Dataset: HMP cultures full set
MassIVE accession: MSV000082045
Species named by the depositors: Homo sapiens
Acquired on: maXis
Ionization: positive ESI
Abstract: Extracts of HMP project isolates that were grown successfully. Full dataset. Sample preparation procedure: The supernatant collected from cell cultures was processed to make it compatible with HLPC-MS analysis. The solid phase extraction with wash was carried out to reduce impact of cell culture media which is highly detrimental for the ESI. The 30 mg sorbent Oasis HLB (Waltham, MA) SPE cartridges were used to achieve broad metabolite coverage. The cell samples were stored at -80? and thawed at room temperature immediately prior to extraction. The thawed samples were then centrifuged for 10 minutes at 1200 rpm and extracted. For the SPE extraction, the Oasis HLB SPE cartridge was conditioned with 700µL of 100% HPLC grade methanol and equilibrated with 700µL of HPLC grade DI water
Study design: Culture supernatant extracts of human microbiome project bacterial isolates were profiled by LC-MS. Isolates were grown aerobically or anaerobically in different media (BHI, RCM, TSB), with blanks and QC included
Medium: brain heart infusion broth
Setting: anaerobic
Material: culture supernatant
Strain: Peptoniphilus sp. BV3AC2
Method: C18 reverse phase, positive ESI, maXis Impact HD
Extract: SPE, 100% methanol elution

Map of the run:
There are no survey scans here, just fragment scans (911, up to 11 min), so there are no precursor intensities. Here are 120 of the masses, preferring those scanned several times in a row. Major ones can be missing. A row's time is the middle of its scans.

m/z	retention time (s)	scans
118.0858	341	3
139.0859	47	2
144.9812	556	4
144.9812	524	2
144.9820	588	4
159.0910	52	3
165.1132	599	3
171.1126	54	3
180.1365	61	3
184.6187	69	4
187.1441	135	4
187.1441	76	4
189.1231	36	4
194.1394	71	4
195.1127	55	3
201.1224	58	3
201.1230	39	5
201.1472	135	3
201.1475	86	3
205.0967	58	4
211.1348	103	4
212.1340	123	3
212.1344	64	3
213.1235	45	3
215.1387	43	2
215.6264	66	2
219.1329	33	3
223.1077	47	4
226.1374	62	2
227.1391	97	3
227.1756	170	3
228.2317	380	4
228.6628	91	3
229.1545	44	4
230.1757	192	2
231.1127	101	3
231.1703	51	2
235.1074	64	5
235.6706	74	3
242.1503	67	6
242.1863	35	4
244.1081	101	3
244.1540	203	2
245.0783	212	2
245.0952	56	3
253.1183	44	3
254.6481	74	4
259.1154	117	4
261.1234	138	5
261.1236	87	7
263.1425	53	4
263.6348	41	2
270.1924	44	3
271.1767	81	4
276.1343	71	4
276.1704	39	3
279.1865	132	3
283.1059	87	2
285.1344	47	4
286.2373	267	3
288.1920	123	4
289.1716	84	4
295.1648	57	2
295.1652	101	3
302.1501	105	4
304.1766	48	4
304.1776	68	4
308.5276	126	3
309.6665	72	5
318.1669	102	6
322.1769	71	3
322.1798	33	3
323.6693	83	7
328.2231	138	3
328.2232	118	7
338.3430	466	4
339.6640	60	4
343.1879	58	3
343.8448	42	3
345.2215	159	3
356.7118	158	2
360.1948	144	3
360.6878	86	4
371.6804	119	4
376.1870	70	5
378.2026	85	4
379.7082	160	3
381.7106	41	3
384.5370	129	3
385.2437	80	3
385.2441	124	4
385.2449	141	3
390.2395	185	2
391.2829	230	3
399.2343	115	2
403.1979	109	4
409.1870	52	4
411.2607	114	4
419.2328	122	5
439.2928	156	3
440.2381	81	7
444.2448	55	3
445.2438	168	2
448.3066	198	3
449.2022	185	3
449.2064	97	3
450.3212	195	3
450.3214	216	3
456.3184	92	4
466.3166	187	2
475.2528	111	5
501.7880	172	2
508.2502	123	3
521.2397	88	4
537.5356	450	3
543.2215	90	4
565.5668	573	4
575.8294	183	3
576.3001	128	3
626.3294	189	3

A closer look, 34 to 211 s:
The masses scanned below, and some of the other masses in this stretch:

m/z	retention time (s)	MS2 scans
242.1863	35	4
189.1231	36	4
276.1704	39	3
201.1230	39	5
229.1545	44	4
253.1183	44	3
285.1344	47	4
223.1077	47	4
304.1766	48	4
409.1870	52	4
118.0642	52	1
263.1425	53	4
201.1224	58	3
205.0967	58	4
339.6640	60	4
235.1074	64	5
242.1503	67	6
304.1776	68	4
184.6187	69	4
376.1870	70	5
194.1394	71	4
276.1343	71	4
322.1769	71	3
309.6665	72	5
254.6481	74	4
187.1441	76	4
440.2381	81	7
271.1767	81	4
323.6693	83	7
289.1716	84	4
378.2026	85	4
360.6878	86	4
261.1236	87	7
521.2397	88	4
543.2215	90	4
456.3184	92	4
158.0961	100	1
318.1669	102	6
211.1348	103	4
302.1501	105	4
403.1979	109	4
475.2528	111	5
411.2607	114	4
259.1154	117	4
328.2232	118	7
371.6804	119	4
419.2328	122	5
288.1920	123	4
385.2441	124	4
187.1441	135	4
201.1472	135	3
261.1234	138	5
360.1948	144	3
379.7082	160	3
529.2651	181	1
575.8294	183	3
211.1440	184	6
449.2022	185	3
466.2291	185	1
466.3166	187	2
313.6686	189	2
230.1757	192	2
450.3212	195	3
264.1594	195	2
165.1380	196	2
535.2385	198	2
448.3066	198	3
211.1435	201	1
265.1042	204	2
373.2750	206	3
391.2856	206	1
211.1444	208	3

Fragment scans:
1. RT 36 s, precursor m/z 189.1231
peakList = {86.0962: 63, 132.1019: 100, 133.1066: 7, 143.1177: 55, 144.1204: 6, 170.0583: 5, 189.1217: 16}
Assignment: Level 2: Gly-Leu | C8H16N2O3 | [M+H]+ | C(CC(C)C)(NC(=O)CN)C(=O)O Regioisomers cannot be ruled out by MS2.
Peaks: 86.0962 C5H12N+; 132.1019 C6H14NO2+ (loss of C2H3NO); 143.1177 C7H15N2O+ (loss of CH2O2); 189.1217 C8H17N2O3+ precursor

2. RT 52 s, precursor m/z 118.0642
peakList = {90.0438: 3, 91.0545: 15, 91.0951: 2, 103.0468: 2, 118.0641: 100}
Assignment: Ion formula C8H8N+; adduct and structure open.
Peaks: 91.0545 C7H7+ (loss of HCN); 118.0641 C8H8N+ precursor

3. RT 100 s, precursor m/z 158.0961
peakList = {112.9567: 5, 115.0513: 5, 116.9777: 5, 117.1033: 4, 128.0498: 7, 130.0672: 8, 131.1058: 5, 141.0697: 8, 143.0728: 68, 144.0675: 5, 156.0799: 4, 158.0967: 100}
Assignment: Ion formula C11H12N+; adduct and structure open. May be an in-source fragment.
Peaks: 128.0498 C9H6N+ (loss of C2H6); 141.0697 C11H9+ (loss of NH3); 143.0728 C10H9N+•; 158.0967 C11H12N+ precursor

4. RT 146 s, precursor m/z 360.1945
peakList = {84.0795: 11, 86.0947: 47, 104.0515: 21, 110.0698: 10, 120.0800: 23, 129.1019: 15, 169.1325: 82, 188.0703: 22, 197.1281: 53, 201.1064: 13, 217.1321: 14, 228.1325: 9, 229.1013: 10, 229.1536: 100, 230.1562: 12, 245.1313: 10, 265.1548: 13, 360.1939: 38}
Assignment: Ion C16H30N3O4S+, likely [M+H]+ of C16H29N3O4S; structure open.
Possible structures for C16H29N3O4S [M+H]+ (probability): Met-Pro-Ile, CCC(C)C(NC(=O)C1CCCN1C(=O)C(N)CCSC)C(=O)O: 10%; Met-Pro-Leu, CSCCC(N)C(=O)N1CCCC1C(=O)NC(CC(C)C)C(=O)O: 5%; none of these: 85%
Peaks: 84.0795 C5H10N+; 104.0515 C4H10NS+; 129.1019 C6H13N2O+; 169.1325 C9H17N2O+; 188.0703 C11H10NO2+; 197.1281 C10H17N2O2+; 217.1321 C13H17N2O+; 228.1325 C10H18N3O3+; 229.1536 C11H21N2O3+; 245.1313 C11H21N2O2S+; 265.1548 C14H21N2O3+; 360.1939 C16H30N3O4S+ precursor

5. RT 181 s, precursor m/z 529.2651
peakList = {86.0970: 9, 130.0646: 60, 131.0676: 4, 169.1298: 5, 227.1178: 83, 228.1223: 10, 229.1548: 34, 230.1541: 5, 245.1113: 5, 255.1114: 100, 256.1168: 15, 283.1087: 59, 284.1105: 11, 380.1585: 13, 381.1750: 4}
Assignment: Ion formula C27H37N4O7+; adduct and structure open. Another ion of the same compound would help confirm this.
Peaks: 86.0970 C5H12N+; 130.0646 C9H8N+; 227.1178 C14H15N2O+; 229.1548 C11H21N2O3+; 230.1541 C15H20NO+; 245.1113 C10H17N2O5+; 255.1114 C15H15N2O2+; 283.1087 C19H13N3+•; 380.1585 C21H22N3O4+; 381.1750 C17H25N4O6+

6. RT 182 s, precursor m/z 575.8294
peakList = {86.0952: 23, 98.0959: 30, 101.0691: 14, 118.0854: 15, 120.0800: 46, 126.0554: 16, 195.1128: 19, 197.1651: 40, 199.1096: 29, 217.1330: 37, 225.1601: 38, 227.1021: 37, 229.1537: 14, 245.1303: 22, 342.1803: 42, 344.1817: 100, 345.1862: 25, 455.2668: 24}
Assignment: Low-mass fragments fit 118.0854 C5H12NO2+, 98.0959 C6H12N+. No confident formula. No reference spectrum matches.

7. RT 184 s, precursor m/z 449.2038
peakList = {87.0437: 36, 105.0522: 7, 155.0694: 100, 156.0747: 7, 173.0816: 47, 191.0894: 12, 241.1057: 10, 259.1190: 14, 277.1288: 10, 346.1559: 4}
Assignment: Best ion formula, uncertain: C20H33O11+. This scan alone may not settle the call.
Possible structures for C20H32O11 [M+H]+ (probability): CC(O)CC(=O)OC(C)CC(=O)OC(C)CC(=O)OC(C)CC(=O)OC(C)CC(=O)O: 24%; CCC(O)C(=O)OC(CC)C(=O)OC(CC)C(=O)OC(CC)C(=O)OC(CC)C(=O)O: 6%; none of these: 70%
Peaks: 87.0437 C4H7O2+; 155.0694 C8H11O3+; 241.1057 C12H17O5+

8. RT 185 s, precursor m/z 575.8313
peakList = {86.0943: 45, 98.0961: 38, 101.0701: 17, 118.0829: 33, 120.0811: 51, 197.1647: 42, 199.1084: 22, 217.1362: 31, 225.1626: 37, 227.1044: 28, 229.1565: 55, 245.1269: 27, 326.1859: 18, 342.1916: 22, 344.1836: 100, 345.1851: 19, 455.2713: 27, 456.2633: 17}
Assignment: Low-mass fragments fit 101.0701 C4H9N2O+, 98.0961 C6H12N+. No confident formula. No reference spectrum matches.

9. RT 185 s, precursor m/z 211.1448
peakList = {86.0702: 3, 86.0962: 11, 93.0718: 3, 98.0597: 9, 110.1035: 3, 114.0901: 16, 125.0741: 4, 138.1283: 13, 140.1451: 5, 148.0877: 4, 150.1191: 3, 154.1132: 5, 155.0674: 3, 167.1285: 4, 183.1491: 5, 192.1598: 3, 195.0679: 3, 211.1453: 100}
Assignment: Losses from the precursor: CO to 183.1491. Low-mass fragments fit 98.0597 C5H8NO+, 86.0962 C5H12N+. Often a marker: 86.0962 (leucine or isoleucine immonium); isomers are possible. No confident formula. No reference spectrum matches.

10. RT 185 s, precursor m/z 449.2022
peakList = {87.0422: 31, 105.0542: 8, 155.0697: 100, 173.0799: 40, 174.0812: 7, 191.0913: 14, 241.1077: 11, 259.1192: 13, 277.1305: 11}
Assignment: Best ion formula, uncertain: C20H33O11+. This scan alone may not settle the call.
Possible structures for C20H32O11 [M+H]+ (probability): CC(O)CC(=O)OC(C)CC(=O)OC(C)CC(=O)OC(C)CC(=O)OC(C)CC(=O)O: 24%; CCC(O)C(=O)OC(CC)C(=O)OC(CC)C(=O)OC(CC)C(=O)OC(CC)C(=O)O: 6%; none of these: 70%
Peaks: 105.0542 C4H9O3+; 155.0697 C8H11O3+; 173.0799 C8H13O4+; 191.0913 C8H15O5+

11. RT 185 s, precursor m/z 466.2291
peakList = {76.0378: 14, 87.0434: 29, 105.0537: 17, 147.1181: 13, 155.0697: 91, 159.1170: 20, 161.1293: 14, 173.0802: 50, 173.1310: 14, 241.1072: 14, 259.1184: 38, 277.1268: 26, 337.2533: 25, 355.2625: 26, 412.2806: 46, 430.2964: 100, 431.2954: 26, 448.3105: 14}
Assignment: Low-mass fragments fit 159.1170 C12H15+, 155.0697 C8H11O3+, 105.0537 C4H9O3+, 87.0434 C4H7O2+. No confident formula. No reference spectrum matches.

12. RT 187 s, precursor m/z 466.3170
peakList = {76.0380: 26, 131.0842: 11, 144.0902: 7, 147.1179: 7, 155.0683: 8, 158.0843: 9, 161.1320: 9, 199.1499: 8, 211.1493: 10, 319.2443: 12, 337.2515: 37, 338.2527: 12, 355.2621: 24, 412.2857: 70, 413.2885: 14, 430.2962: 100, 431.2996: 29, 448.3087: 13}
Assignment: Ion formula C26H44NO6+; adduct and structure open. This scan alone may not settle the call.

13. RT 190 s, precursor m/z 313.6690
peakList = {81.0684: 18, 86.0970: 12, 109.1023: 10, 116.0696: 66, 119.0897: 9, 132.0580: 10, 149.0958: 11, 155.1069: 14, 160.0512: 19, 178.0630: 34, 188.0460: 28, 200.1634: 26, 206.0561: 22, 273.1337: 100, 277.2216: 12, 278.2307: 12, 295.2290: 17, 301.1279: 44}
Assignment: No confident formula. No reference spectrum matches.

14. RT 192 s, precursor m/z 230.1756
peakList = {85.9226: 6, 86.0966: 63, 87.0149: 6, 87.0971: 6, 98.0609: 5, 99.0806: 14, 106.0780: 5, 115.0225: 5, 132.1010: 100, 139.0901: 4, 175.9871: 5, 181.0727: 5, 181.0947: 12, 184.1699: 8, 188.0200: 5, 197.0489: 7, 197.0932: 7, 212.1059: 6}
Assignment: Ion C12H24NO3+, likely [M+H]+ of C12H23NO3; structure open. This scan alone may not settle the call.
Peaks: 86.0966 C5H12N+; 99.0806 C6H11O+; 132.1010 C6H14NO2+ (loss of C6H10O); 184.1699 C11H22NO+ (loss of CH2O2)

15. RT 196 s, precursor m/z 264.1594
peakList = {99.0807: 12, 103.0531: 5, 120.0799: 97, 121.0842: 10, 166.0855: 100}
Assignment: Ion C15H22NO3+, likely [M+H]+ of C15H21NO3; structure open. This scan alone may not settle the call.
Possible structures for C15H21NO3 [M+H]+ (probability): 2-(4-methylpentanoylamino)-3-phenylpropanoic acid, CC(C)CCC(=O)NC(Cc1ccccc1)C(=O)O: 12%; Phe-C6:0, CCCCCC(=O)NC(Cc1ccccc1)C(=O)O: 5%; none of these: 83%
Peaks: 99.0807 C6H11O+; 103.0531 C8H7+; 166.0855 C9H12NO2+ (loss of C6H10O)

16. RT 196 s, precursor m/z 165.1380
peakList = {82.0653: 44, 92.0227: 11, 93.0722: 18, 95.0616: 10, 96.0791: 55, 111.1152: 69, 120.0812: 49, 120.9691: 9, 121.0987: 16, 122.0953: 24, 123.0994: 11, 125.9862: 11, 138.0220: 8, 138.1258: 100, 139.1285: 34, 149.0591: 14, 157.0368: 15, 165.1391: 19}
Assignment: Best ion formula, uncertain: C10H17N2+. This scan alone may not settle the call. Some main peaks are unassigned, so the spectrum may be mixed.

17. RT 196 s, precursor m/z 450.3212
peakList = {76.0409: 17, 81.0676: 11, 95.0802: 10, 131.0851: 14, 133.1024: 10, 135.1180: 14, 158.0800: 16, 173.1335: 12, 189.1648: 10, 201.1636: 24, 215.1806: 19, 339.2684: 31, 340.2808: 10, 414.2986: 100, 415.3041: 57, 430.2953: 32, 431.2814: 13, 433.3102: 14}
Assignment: Tentatively glycodeoxycholic acid, CC(CCC(=O)NCC(=O)O)C1CCC2C3CCC4CC(O)CCC4(C)C3CC(O)C12C (C26H43NO5, [M+H]+).

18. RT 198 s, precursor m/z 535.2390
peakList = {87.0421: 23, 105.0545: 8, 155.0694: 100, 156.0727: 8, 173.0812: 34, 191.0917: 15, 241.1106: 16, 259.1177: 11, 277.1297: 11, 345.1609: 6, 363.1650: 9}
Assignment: Best ion formula, uncertain: C24H39O13+. This scan alone may not settle the call.
Possible structures for C24H38O13 [M+H]+ (probability): CC(O)CC(=O)OC(C)CC(=O)OC(C)CC(=O)OC(C)CC(=O)OC(C)CC(=O)OC(C)CC(=O)O: 27%; none of these: 73%
Peaks: 105.0545 C4H9O3+; 155.0694 C8H11O3+; 173.0812 C8H13O4+; 191.0917 C8H15O5+; 259.1177 C12H19O6+; 363.1650 C16H27O9+

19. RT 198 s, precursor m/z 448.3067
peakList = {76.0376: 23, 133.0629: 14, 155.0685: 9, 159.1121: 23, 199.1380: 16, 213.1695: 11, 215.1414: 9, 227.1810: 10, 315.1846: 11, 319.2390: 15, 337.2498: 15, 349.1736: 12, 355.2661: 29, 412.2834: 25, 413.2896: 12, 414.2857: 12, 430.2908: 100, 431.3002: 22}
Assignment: Ion formula C26H42NO5+; adduct and structure open.

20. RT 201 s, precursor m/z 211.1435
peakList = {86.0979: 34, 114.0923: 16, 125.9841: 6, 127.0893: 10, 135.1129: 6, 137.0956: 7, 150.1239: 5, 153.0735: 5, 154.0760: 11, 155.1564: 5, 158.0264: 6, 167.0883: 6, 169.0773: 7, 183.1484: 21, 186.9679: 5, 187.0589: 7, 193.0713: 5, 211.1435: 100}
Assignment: Best ion formula, uncertain: C11H19N2O2+.

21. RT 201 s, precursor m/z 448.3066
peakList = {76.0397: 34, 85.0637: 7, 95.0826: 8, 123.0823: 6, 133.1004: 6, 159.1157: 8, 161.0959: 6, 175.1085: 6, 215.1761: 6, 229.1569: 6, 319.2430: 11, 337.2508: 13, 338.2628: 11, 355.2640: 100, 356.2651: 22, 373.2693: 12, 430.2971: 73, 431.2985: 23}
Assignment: Ion C26H42NO5+, likely [M+H]+ of C26H41NO5; structure open.

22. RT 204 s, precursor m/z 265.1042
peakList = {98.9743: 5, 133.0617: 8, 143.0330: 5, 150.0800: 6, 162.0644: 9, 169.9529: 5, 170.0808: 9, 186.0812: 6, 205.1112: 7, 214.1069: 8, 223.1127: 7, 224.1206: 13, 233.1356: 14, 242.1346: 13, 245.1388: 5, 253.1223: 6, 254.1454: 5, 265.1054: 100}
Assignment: Losses from the precursor: C5H8O4 to 133.0617. Low-mass fragments fit 170.0808 C8H12NO3+. No confident formula. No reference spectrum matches.

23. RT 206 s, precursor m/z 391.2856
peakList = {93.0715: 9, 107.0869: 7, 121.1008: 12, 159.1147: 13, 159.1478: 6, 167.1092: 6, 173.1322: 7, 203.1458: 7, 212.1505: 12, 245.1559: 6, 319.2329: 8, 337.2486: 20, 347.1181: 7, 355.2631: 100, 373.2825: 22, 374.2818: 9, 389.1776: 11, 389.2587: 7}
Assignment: Best ion formula, uncertain: C24H39O4+. Likely class: Steroids and steroid derivatives.
Possible structures (probability): cholic acid, CC(CCC(=O)O)C1CCC2C3C(O)CC4CC(O)CCC4(C)C3CC(O)C12C as [M+H-H2O]+: 7%; 3a,7k-chenodeoxy-cholic-acid, CC(CCC(=O)O)C1CCC2C3C(=O)CC4CC(O)CCC4(C)C3CCC12C as [M+H]+: 4%; none of these: 89%
Peaks: 121.1008 C9H13+; 173.1322 C13H17+; 355.2631 C24H35O2+ (loss of 2 H2O)

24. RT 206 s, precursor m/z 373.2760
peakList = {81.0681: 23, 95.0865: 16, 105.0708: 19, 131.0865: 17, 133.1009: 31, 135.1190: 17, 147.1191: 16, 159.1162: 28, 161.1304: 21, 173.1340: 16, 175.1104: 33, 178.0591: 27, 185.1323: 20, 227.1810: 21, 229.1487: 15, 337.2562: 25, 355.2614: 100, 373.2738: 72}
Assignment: Low-mass fragments fit 159.1162 C12H15+, 133.1009 C10H13+. No confident formula. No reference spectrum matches.

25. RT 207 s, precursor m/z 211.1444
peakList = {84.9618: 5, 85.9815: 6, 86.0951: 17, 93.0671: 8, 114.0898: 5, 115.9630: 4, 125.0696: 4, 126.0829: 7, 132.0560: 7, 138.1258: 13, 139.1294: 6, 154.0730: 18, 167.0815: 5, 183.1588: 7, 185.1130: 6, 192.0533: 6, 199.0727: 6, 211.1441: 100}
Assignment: [M+H]+ of C11H18N2O2; a weak lead is Cyclo(proline-leucine), CC(C)CC1NC(=O)C2CCCN2C1=O or something close to it.

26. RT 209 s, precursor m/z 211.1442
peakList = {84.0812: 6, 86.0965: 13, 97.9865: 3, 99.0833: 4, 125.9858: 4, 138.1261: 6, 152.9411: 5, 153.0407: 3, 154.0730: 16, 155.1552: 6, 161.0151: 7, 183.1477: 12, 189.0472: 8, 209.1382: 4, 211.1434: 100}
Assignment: Ion C11H19N2O2+, likely [M+H]+ of C11H18N2O2; structure open.

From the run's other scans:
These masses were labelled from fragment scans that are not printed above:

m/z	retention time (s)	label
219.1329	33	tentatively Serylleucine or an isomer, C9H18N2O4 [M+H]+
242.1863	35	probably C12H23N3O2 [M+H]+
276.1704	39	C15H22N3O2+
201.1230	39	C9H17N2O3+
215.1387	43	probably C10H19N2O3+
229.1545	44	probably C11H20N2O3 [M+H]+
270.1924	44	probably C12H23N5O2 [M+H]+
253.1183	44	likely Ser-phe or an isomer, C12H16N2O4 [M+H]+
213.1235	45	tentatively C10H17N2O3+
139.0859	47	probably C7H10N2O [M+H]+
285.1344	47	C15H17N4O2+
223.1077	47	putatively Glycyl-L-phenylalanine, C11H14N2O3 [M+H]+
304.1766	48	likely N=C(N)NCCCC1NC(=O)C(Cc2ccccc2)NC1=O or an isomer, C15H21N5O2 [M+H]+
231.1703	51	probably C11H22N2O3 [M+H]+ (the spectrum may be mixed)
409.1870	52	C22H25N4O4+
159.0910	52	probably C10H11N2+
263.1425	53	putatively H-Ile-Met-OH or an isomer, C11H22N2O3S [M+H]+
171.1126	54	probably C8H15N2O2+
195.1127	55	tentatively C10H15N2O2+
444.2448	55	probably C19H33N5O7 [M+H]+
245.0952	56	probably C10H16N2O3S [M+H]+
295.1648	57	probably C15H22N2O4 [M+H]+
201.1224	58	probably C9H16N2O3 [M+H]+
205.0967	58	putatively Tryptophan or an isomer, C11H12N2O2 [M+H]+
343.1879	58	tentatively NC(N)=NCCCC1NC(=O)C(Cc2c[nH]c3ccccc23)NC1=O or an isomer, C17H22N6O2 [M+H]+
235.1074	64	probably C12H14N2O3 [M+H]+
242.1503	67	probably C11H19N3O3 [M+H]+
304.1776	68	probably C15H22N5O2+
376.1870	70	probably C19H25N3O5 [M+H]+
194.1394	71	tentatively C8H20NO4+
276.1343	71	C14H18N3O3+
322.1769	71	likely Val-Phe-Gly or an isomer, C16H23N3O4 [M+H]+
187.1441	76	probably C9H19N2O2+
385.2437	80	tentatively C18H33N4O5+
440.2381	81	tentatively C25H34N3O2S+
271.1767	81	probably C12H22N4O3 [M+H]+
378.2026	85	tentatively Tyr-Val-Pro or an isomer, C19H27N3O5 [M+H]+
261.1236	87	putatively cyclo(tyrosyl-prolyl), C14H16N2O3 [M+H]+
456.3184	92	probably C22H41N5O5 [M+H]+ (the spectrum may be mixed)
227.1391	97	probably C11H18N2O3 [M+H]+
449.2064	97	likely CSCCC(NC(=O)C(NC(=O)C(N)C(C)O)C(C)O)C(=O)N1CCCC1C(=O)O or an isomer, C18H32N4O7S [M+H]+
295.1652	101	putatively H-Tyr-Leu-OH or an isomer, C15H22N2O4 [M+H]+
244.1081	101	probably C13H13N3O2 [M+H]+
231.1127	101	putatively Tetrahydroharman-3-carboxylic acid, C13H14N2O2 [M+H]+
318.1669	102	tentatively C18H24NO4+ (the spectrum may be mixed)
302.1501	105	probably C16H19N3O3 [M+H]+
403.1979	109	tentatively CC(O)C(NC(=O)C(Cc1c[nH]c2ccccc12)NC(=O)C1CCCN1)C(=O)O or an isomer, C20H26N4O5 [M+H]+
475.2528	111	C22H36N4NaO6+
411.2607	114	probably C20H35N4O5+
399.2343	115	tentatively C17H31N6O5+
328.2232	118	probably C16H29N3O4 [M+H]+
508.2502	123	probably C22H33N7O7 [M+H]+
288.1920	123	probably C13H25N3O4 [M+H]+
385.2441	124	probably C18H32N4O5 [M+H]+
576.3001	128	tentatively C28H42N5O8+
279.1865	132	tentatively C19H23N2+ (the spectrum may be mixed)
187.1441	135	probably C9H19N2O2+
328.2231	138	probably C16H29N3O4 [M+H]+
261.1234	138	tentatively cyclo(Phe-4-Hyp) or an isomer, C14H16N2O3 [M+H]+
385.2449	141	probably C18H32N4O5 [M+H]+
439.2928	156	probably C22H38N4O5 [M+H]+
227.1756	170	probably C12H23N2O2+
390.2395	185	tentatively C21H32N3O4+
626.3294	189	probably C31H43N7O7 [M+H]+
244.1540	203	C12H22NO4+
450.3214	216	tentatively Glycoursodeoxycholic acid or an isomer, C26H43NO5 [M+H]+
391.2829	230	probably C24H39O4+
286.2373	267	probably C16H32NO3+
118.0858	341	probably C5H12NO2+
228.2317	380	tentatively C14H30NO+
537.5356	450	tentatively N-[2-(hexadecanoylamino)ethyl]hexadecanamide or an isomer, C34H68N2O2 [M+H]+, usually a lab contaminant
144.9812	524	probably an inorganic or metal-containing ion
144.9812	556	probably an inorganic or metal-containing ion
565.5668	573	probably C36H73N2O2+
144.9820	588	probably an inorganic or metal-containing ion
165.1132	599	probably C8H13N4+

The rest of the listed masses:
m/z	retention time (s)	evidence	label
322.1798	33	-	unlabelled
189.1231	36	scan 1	putatively Gly-Leu or an isomer, C8H16N2O3 [M+H]+
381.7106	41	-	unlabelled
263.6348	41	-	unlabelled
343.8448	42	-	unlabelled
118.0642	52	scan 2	C8H8N+
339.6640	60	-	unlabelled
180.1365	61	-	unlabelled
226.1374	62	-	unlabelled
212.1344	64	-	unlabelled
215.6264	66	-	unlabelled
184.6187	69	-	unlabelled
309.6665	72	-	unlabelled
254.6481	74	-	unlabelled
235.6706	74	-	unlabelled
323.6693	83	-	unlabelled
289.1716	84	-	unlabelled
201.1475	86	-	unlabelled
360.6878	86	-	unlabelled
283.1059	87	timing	probably [M+Na]+ of the molecule that gives 261.1236 (putatively cyclo(tyrosyl-prolyl))
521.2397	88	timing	probably [2M+H]+ of the molecule that gives 261.1236 (putatively cyclo(tyrosyl-prolyl))
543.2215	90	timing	probably [2M+Na]+ of the molecule that gives 261.1236 (putatively cyclo(tyrosyl-prolyl))
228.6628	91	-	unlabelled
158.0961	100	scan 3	C11H12N+
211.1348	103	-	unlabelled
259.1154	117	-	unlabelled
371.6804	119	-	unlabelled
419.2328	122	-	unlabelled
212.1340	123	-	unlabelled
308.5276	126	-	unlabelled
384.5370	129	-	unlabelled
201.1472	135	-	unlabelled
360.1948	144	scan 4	probably C16H29N3O4S [M+H]+
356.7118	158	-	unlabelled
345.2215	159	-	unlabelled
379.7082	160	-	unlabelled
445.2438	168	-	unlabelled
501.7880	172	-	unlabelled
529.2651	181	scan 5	probably C27H37N4O7+
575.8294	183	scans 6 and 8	unlabelled
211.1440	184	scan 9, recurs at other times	unlabelled (perhaps background, or a peak's tail)
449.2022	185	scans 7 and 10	tentatively C20H33O11+
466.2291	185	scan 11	unlabelled
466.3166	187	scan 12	probably C26H44NO6+
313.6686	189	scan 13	unlabelled
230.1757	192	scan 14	probably C12H23NO3 [M+H]+
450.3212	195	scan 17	tentatively glycodeoxycholic acid, C26H43NO5 [M+H]+
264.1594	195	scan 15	probably C15H21NO3 [M+H]+
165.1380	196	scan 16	tentatively C10H17N2+ (the spectrum may be mixed)
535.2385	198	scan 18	tentatively C24H39O13+
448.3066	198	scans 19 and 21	probably C26H41NO5 [M+H]+
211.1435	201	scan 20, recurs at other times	tentatively C11H19N2O2+ (perhaps background, or a peak's tail)
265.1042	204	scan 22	unlabelled
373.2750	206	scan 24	unlabelled
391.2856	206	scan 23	tentatively C24H39O4+
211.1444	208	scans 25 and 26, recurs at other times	tentatively Cyclo(proline-leucine) or an isomer, C11H18N2O2 [M+H]+ (perhaps background, or a peak's tail)
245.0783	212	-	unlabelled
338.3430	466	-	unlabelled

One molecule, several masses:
- At 87 s, 4 masses probably come from one molecule, putatively cyclo(tyrosyl-prolyl) (C14H16N2O3): 261.1236 [M+H]+, 283.1059 [M+Na]+, 521.2397 [2M+H]+ and 543.2215 [2M+Na]+.